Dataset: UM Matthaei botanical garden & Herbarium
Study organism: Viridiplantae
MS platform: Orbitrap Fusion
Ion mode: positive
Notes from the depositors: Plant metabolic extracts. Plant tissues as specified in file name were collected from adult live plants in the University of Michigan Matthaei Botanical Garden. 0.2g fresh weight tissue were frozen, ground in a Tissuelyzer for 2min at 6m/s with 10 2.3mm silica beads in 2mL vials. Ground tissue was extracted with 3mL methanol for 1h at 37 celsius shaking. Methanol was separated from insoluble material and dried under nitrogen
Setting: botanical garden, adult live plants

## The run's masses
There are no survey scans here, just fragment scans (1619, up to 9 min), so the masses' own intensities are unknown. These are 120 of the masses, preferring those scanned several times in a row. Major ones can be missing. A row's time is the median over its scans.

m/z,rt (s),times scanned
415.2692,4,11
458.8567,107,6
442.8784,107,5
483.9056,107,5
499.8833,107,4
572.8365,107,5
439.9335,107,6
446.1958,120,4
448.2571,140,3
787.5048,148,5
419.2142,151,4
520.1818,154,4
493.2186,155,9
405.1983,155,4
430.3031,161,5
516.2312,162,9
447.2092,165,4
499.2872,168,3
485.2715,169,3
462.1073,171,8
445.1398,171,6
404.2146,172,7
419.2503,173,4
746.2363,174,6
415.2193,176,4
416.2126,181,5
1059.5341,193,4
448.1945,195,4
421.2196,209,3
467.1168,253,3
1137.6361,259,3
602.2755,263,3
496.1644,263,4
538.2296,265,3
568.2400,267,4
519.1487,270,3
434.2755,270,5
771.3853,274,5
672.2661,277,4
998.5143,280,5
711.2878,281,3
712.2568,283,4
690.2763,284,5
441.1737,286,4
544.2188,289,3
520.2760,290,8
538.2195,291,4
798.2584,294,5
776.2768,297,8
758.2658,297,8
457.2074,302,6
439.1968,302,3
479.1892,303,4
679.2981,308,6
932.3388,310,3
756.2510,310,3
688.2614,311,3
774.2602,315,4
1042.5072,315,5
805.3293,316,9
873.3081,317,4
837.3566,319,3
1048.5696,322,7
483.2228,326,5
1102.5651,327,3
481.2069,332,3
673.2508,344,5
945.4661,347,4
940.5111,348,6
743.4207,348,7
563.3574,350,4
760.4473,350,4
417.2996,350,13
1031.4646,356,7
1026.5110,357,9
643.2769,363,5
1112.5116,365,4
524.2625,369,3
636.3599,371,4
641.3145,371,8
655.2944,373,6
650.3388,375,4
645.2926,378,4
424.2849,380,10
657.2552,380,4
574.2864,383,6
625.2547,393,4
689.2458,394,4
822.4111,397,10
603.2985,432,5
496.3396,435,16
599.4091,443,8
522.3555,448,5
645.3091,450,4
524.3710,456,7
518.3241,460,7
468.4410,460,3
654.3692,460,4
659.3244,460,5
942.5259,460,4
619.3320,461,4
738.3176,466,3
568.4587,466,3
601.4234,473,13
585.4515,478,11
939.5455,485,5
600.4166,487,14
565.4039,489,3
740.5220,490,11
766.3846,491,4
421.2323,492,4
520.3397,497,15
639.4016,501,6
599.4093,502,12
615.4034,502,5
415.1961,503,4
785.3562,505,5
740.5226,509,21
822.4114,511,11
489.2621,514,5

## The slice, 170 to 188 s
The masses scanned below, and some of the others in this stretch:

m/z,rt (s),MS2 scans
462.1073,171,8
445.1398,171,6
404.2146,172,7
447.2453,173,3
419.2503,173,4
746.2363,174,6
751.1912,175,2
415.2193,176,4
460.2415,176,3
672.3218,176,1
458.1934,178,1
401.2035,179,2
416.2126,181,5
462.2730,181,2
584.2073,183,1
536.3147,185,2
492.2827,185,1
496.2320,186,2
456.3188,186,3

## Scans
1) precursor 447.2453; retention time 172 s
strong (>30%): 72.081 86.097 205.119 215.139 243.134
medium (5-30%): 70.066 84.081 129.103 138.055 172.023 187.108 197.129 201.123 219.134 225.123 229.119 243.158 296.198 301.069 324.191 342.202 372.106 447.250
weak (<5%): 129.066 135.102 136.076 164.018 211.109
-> C19H35N4O8+; most likely C19H34N4O8 as [M+H]+. No structure assigned.
Peak formulas, by exact mass: 70.066 = C4H8N+; 72.081 = C4H10N+; 84.081 = C5H10N+; 86.097 = C5H12N+; 129.103 = C6H13N2O+; 136.076 = C8H10NO+; 138.055 = C7H8NO2+; 187.108 = C8H15N2O3+; 197.129 = C10H17N2O2+; 201.123 = C9H17N2O3+; 205.119 = C8H17N2O4+; 215.139 = C10H19N2O3+; 219.134 = C9H19N2O4+; 225.123 = C11H17N2O3+; 229.119 = C10H17N2O4+; 243.134 = C11H19N2O4+; 296.198 = C15H26N3O3+; 324.191 = C16H26N3O4+; 342.202 = C16H28N3O5+; 447.250 = C19H35N4O8+ (precursor)

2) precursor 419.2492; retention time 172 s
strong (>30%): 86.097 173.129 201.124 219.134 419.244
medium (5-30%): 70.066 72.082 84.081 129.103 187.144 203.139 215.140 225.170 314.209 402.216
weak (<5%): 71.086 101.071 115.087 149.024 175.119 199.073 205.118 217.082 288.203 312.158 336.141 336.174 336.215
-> C18H35N4O7+; most likely C18H34N4O7 as [M+H]+. No structure assigned. Likely class: Polypeptides.
Peak formulas, by exact mass: 70.066 = C4H8N+; 72.082 = C4H10N+; 84.081 = C5H10N+; 86.097 = C5H12N+; 101.071 = C4H9N2O+; 129.103 = C6H13N2O+; 173.129 = C8H17N2O2+; 187.144 = C9H19N2O2+; 201.124 = C9H17N2O3+; 203.139 = C9H19N2O3+; 205.118 = C8H17N2O4+; 215.140 = C10H19N2O3+; 219.134 = C9H19N2O4+; 314.209 = C15H28N3O4+

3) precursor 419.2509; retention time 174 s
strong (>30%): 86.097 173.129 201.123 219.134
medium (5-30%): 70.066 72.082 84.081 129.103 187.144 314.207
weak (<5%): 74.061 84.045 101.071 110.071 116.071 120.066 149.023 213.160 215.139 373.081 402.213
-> C18H35N4O7+; most likely C18H34N4O7 as [M+H]+. No structure assigned. Likely class: Polypeptides.
Peak formulas, by exact mass: 70.066 = C4H8N+; 72.082 = C4H10N+; 74.061 = C3H8NO+; 84.081 = C5H10N+; 86.097 = C5H12N+; 129.103 = C6H13N2O+; 173.129 = C8H17N2O2+; 187.144 = C9H19N2O2+; 201.123 = C9H17N2O3+; 215.139 = C10H19N2O3+; 219.134 = C9H19N2O4+; 314.207 = C15H28N3O4+

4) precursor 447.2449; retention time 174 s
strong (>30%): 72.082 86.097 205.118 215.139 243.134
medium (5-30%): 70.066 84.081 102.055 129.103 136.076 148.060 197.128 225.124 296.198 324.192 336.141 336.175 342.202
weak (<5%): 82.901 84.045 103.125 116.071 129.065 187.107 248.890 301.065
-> C19H35N4O8+; most likely C19H34N4O8 as [M+H]+. No structure assigned. Likely class: Polypeptides.
Peak formulas, by exact mass: 70.066 = C4H8N+; 72.082 = C4H10N+; 84.045 = C4H6NO+; 84.081 = C5H10N+; 86.097 = C5H12N+; 102.055 = C4H8NO2+; 116.071 = C5H10NO2+; 129.065 = C5H9N2O2+; 129.103 = C6H13N2O+; 136.076 = C8H10NO+; 148.060 = C5H10NO4+; 197.128 = C10H17N2O2+; 205.118 = C8H17N2O4+; 215.139 = C10H19N2O3+; 225.124 = C11H17N2O3+; 243.134 = C11H19N2O4+; 296.198 = C15H26N3O3+; 324.192 = C16H26N3O4+; 336.141 = C12H22N3O8+; 342.202 = C16H28N3O5+

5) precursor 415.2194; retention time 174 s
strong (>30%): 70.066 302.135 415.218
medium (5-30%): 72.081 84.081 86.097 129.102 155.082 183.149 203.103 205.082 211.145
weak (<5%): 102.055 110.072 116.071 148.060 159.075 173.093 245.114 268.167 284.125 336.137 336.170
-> C18H31N4O7+; most likely C18H30N4O7 as [M+H]+. No structure assigned.
Peak formulas, by exact mass: 70.066 = C4H8N+; 72.081 = C4H10N+; 84.081 = C5H10N+; 86.097 = C5H12N+; 116.071 = C5H10NO2+; 129.102 = C6H13N2O+; 155.082 = C7H11N2O2+; 183.149 = C10H19N2O+; 203.103 = C8H15N2O4+; 205.082 = C7H13N2O5+; 211.145 = C11H19N2O2+; 302.135 = C12H20N3O6+; 415.218 = C18H31N4O7+ (precursor)

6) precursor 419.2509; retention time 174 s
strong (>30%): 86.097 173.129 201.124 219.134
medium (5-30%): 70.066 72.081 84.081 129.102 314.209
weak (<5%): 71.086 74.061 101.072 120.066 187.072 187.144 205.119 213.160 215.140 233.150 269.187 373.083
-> C18H35N4O7+; most likely C18H34N4O7 as [M+H]+. No structure assigned.
Peak formulas, by exact mass: 70.066 = C4H8N+; 72.081 = C4H10N+; 84.081 = C5H10N+; 86.097 = C5H12N+; 129.102 = C6H13N2O+; 173.129 = C8H17N2O2+; 187.144 = C9H19N2O2+; 201.124 = C9H17N2O3+; 219.134 = C9H19N2O4+; 314.209 = C15H28N3O4+

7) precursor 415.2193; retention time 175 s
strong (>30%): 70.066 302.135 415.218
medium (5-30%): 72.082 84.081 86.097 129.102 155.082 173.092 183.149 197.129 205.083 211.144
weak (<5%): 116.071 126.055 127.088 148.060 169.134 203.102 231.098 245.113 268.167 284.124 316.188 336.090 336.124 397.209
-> C18H31N4O7+; most likely C18H30N4O7 as [M+H]+. No structure assigned. Likely class: Polypeptides.
Peak formulas, by exact mass: 70.066 = C4H8N+; 72.082 = C4H10N+; 84.081 = C5H10N+; 86.097 = C5H12N+; 129.102 = C6H13N2O+; 155.082 = C7H11N2O2+; 173.092 = C7H13N2O3+; 183.149 = C10H19N2O+; 197.129 = C10H17N2O2+; 205.083 = C7H13N2O5+; 211.144 = C11H19N2O2+; 302.135 = C12H20N3O6+; 415.218 = C18H31N4O7+ (precursor)

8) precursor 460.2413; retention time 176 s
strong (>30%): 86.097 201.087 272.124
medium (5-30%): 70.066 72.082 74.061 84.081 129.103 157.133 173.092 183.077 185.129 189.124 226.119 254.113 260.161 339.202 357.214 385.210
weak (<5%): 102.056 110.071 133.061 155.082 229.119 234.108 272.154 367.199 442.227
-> Low-mass fragments fit 173.092 C7H13N2O3+, 129.103 C6H13N2O+, 86.097 C5H12N+, 84.081 C5H10N+, 72.082 C4H10N+, 70.066 C4H8N+. Possible markers: 86.097 (leucine or isoleucine immonium). Candidate ion formulas, none certain: C19H34N5O8+ 0.13.

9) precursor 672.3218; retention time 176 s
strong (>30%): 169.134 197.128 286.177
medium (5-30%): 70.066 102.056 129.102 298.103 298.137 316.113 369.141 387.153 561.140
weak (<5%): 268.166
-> Low-mass fragments fit 169.134 C9H17N2O+, 129.102 C6H13N2O+.

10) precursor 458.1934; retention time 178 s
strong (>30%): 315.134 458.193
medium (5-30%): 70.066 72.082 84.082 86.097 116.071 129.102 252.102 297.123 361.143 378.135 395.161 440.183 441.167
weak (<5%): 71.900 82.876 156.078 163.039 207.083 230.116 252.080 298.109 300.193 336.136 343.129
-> C23H28N3O7+; most likely C23H27N3O7 as [M+H]+. No structure assigned.
Structure candidates for C23H27N3O7 [M+H]+, most likely first: NC(Cc1ccc(O)c(-c2cc(CC(N)C(=O)N3CCCC3C(=O)O)ccc2O)c1)C(=O)O (in silico), p=0.15; not listed, p=0.85
Peak formulas, by exact mass: 70.066 = C4H8N+; 72.082 = C4H10N+; 84.082 = C5H10N+; 86.097 = C5H12N+; 116.071 = C5H10NO2+; 129.102 = C6H13N2O+; 163.039 = C9H7O3+; 252.102 = C16H14NO2+; 297.123 = C17H17N2O3+; 315.134 = C17H19N2O4+; 378.135 = C22H20NO5+; 395.161 = C22H23N2O5+ (CH5NO2 lost); 440.183 = C23H26N3O6+ (H2O lost); 441.167 = C23H25N2O7+ (NH3 lost); 458.193 = C23H28N3O7+ (precursor)

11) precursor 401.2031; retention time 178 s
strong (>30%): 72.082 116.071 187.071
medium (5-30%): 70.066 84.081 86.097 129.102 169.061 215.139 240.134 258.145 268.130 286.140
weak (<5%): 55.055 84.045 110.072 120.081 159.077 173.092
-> C17H29N4O7+; most likely C17H28N4O7 as [M+H]+. No structure assigned.
Structure candidates for C17H28N4O7 [M+H]+, most likely first: CC(C)C(NC(=O)CNC(=O)C(N)CCC(=O)O)C(=O)N1CCCC1C(=O)O (in silico), p=0.16; not listed, p=0.84
Peak formulas, by exact mass: 70.066 = C4H8N+; 72.082 = C4H10N+; 84.081 = C5H10N+; 86.097 = C5H12N+; 116.071 = C5H10NO2+; 129.102 = C6H13N2O+; 159.077 = C6H11N2O3+; 169.061 = C7H9N2O3+; 187.071 = C7H11N2O4+; 215.139 = C10H19N2O3+; 240.134 = C11H18N3O3+; 258.145 = C11H20N3O4+; 268.130 = C12H18N3O4+; 286.140 = C12H20N3O5+

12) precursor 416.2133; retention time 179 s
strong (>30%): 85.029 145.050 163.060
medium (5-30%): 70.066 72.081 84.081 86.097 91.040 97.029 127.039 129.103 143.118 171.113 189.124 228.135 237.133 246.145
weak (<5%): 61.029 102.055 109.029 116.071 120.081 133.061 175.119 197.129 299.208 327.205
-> Composition C16H34NO11+; not identified further.
Peak formulas, by exact mass: 85.029 = C4H5O2+; 91.040 = C3H7O3+; 97.029 = C5H5O2+; 127.039 = C6H7O3+; 145.050 = C6H9O4+; 163.060 = C6H11O5+; 237.133 = C10H21O6+

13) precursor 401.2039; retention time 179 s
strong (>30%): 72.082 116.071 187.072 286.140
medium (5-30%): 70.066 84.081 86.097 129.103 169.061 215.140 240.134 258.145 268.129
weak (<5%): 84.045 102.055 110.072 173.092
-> C17H29N4O7+; most likely C17H28N4O7 as [M+H]+. No structure assigned.
Structure candidates for C17H28N4O7 [M+H]+, most likely first: CC(C)C(NC(=O)CNC(=O)C(N)CCC(=O)O)C(=O)N1CCCC1C(=O)O (in silico), p=0.16; not listed, p=0.84
Peak formulas, by exact mass: 70.066 = C4H8N+; 72.082 = C4H10N+; 84.081 = C5H10N+; 86.097 = C5H12N+; 116.071 = C5H10NO2+; 129.103 = C6H13N2O+; 169.061 = C7H9N2O3+; 187.072 = C7H11N2O4+; 215.140 = C10H19N2O3+; 240.134 = C11H18N3O3+; 258.145 = C11H20N3O4+; 268.129 = C12H18N3O4+; 286.140 = C12H20N3O5+

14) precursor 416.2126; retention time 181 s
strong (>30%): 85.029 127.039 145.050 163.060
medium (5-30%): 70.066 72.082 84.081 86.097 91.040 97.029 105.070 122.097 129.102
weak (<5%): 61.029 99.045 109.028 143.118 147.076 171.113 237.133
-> Composition C16H34NO11+; not identified further.
Peak formulas, by exact mass: 85.029 = C4H5O2+; 91.040 = C3H7O3+; 97.029 = C5H5O2+; 105.070 = C8H9+; 109.028 = C6H5O2+; 127.039 = C6H7O3+; 145.050 = C6H9O4+; 163.060 = C6H11O5+

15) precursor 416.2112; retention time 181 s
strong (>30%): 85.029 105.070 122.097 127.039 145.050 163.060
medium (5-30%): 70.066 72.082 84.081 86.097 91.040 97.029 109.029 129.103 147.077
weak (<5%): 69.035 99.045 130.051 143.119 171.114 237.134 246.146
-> Composition C16H34NO11+; not identified further.
Peak formulas, by exact mass: 85.029 = C4H5O2+; 91.040 = C3H7O3+; 97.029 = C5H5O2+; 105.070 = C8H9+; 109.029 = C6H5O2+; 127.039 = C6H7O3+; 145.050 = C6H9O4+; 163.060 = C6H11O5+

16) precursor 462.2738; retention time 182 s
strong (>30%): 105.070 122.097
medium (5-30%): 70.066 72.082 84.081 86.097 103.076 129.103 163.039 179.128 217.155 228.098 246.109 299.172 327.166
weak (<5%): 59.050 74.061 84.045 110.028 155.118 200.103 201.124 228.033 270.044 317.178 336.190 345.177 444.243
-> Low-mass fragments fit 129.103 C6H13N2O+, 122.097 C8H12N+, 105.070 C8H9+, 103.076 C5H11O2+, 86.097 C5H12N+, 84.081 C5H10N+, 72.082 C4H10N+, 70.066 C4H8N+.

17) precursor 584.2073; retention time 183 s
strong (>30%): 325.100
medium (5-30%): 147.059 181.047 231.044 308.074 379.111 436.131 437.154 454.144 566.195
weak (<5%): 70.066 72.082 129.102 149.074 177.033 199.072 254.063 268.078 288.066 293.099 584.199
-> Best ion formula, uncertain: C21H38N5O10S2+.
Peak formulas, by exact mass: 70.066 = C4H8N+; 129.102 = C6H13N2O+; 147.059 = C5H11N2OS+; 149.074 = C5H13N2OS+; 181.047 = C5H13N2OS2+; 437.154 = C16H29N4O6S2+; 454.144 = C15H28N5O7S2+; 566.195 = C21H36N5O9S2+ (H2O lost)

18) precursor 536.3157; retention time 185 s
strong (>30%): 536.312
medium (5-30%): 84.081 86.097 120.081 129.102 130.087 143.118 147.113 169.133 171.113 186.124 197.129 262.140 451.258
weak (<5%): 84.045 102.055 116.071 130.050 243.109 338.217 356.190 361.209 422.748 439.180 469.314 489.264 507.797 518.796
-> Low-mass fragments fit 147.113 C6H15N2O2+, 143.118 C7H15N2O+, 130.087 C6H12NO2+, 130.050 C5H8NO3+, 129.102 C6H13N2O+, 120.081 C8H10N+, 116.071 C5H10NO2+, 102.055 C4H8NO2+, 86.097 C5H12N+, 84.081 C5H10N+, 84.045 C4H6NO+. Possible markers: 120.081 (phenylalanine immonium), 86.097 (leucine or isoleucine immonium), 84.081 (lysine or pipecolate immonium).

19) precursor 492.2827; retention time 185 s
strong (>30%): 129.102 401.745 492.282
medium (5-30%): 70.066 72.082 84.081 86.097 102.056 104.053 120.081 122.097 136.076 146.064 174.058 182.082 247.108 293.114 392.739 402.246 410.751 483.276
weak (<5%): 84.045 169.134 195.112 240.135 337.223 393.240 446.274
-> Low-mass fragments fit 169.134 C9H17N2O+, 136.076 C8H10NO+, 129.102 C6H13N2O+, 122.097 C8H12N+, 120.081 C8H10N+, 102.056 C4H8NO2+, 86.097 C5H12N+, 84.081 C5H10N+, 84.045 C4H6NO+, 72.082 C4H10N+, 70.066 C4H8N+. Possible markers: 136.076 (tyrosine immonium), 84.081 (lysine or pipecolate immonium), 70.066 (proline immonium).

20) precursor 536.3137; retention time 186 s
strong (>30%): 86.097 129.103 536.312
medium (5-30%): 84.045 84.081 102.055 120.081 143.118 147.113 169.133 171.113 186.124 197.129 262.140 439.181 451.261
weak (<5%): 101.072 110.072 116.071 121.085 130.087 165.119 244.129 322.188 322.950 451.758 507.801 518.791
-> Low-mass fragments fit 171.113 C8H15N2O2+, 147.113 C6H15N2O2+, 130.087 C6H12NO2+, 129.103 C6H13N2O+, 120.081 C8H10N+, 116.071 C5H10NO2+, 102.055 C4H8NO2+, 101.072 C4H9N2O+, 86.097 C5H12N+, 84.081 C5H10N+, 84.045 C4H6NO+. Possible markers: 120.081 (phenylalanine immonium), 86.097 (leucine or isoleucine immonium), 84.081 (lysine or pipecolate immonium).

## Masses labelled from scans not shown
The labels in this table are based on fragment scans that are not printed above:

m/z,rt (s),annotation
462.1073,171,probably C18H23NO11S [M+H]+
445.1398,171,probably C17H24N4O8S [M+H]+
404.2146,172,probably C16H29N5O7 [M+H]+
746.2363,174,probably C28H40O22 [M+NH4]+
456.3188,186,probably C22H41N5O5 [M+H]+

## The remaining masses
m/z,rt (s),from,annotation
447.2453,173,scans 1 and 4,probably C19H34N4O8 [M+H]+
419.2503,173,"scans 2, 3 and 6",probably C18H34N4O7 [M+H]+
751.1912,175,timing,probably [M+Na]+ of the molecule that gives 746.2363 (C28H40O22)
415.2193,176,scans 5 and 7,probably C18H30N4O7 [M+H]+
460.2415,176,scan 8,unlabelled
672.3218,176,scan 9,unlabelled
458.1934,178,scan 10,probably C23H27N3O7 [M+H]+
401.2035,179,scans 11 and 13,probably C17H28N4O7 [M+H]+
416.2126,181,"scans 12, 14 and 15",C16H34NO11+
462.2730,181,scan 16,unlabelled
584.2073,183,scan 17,tentatively C21H38N5O10S2+
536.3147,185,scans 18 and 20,unlabelled
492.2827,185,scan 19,unlabelled
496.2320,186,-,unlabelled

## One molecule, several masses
- At 174 s, 2 masses probably come from one molecule, C28H40O22: 746.2363 [M+NH4]+ and 751.1912 [M+Na]+.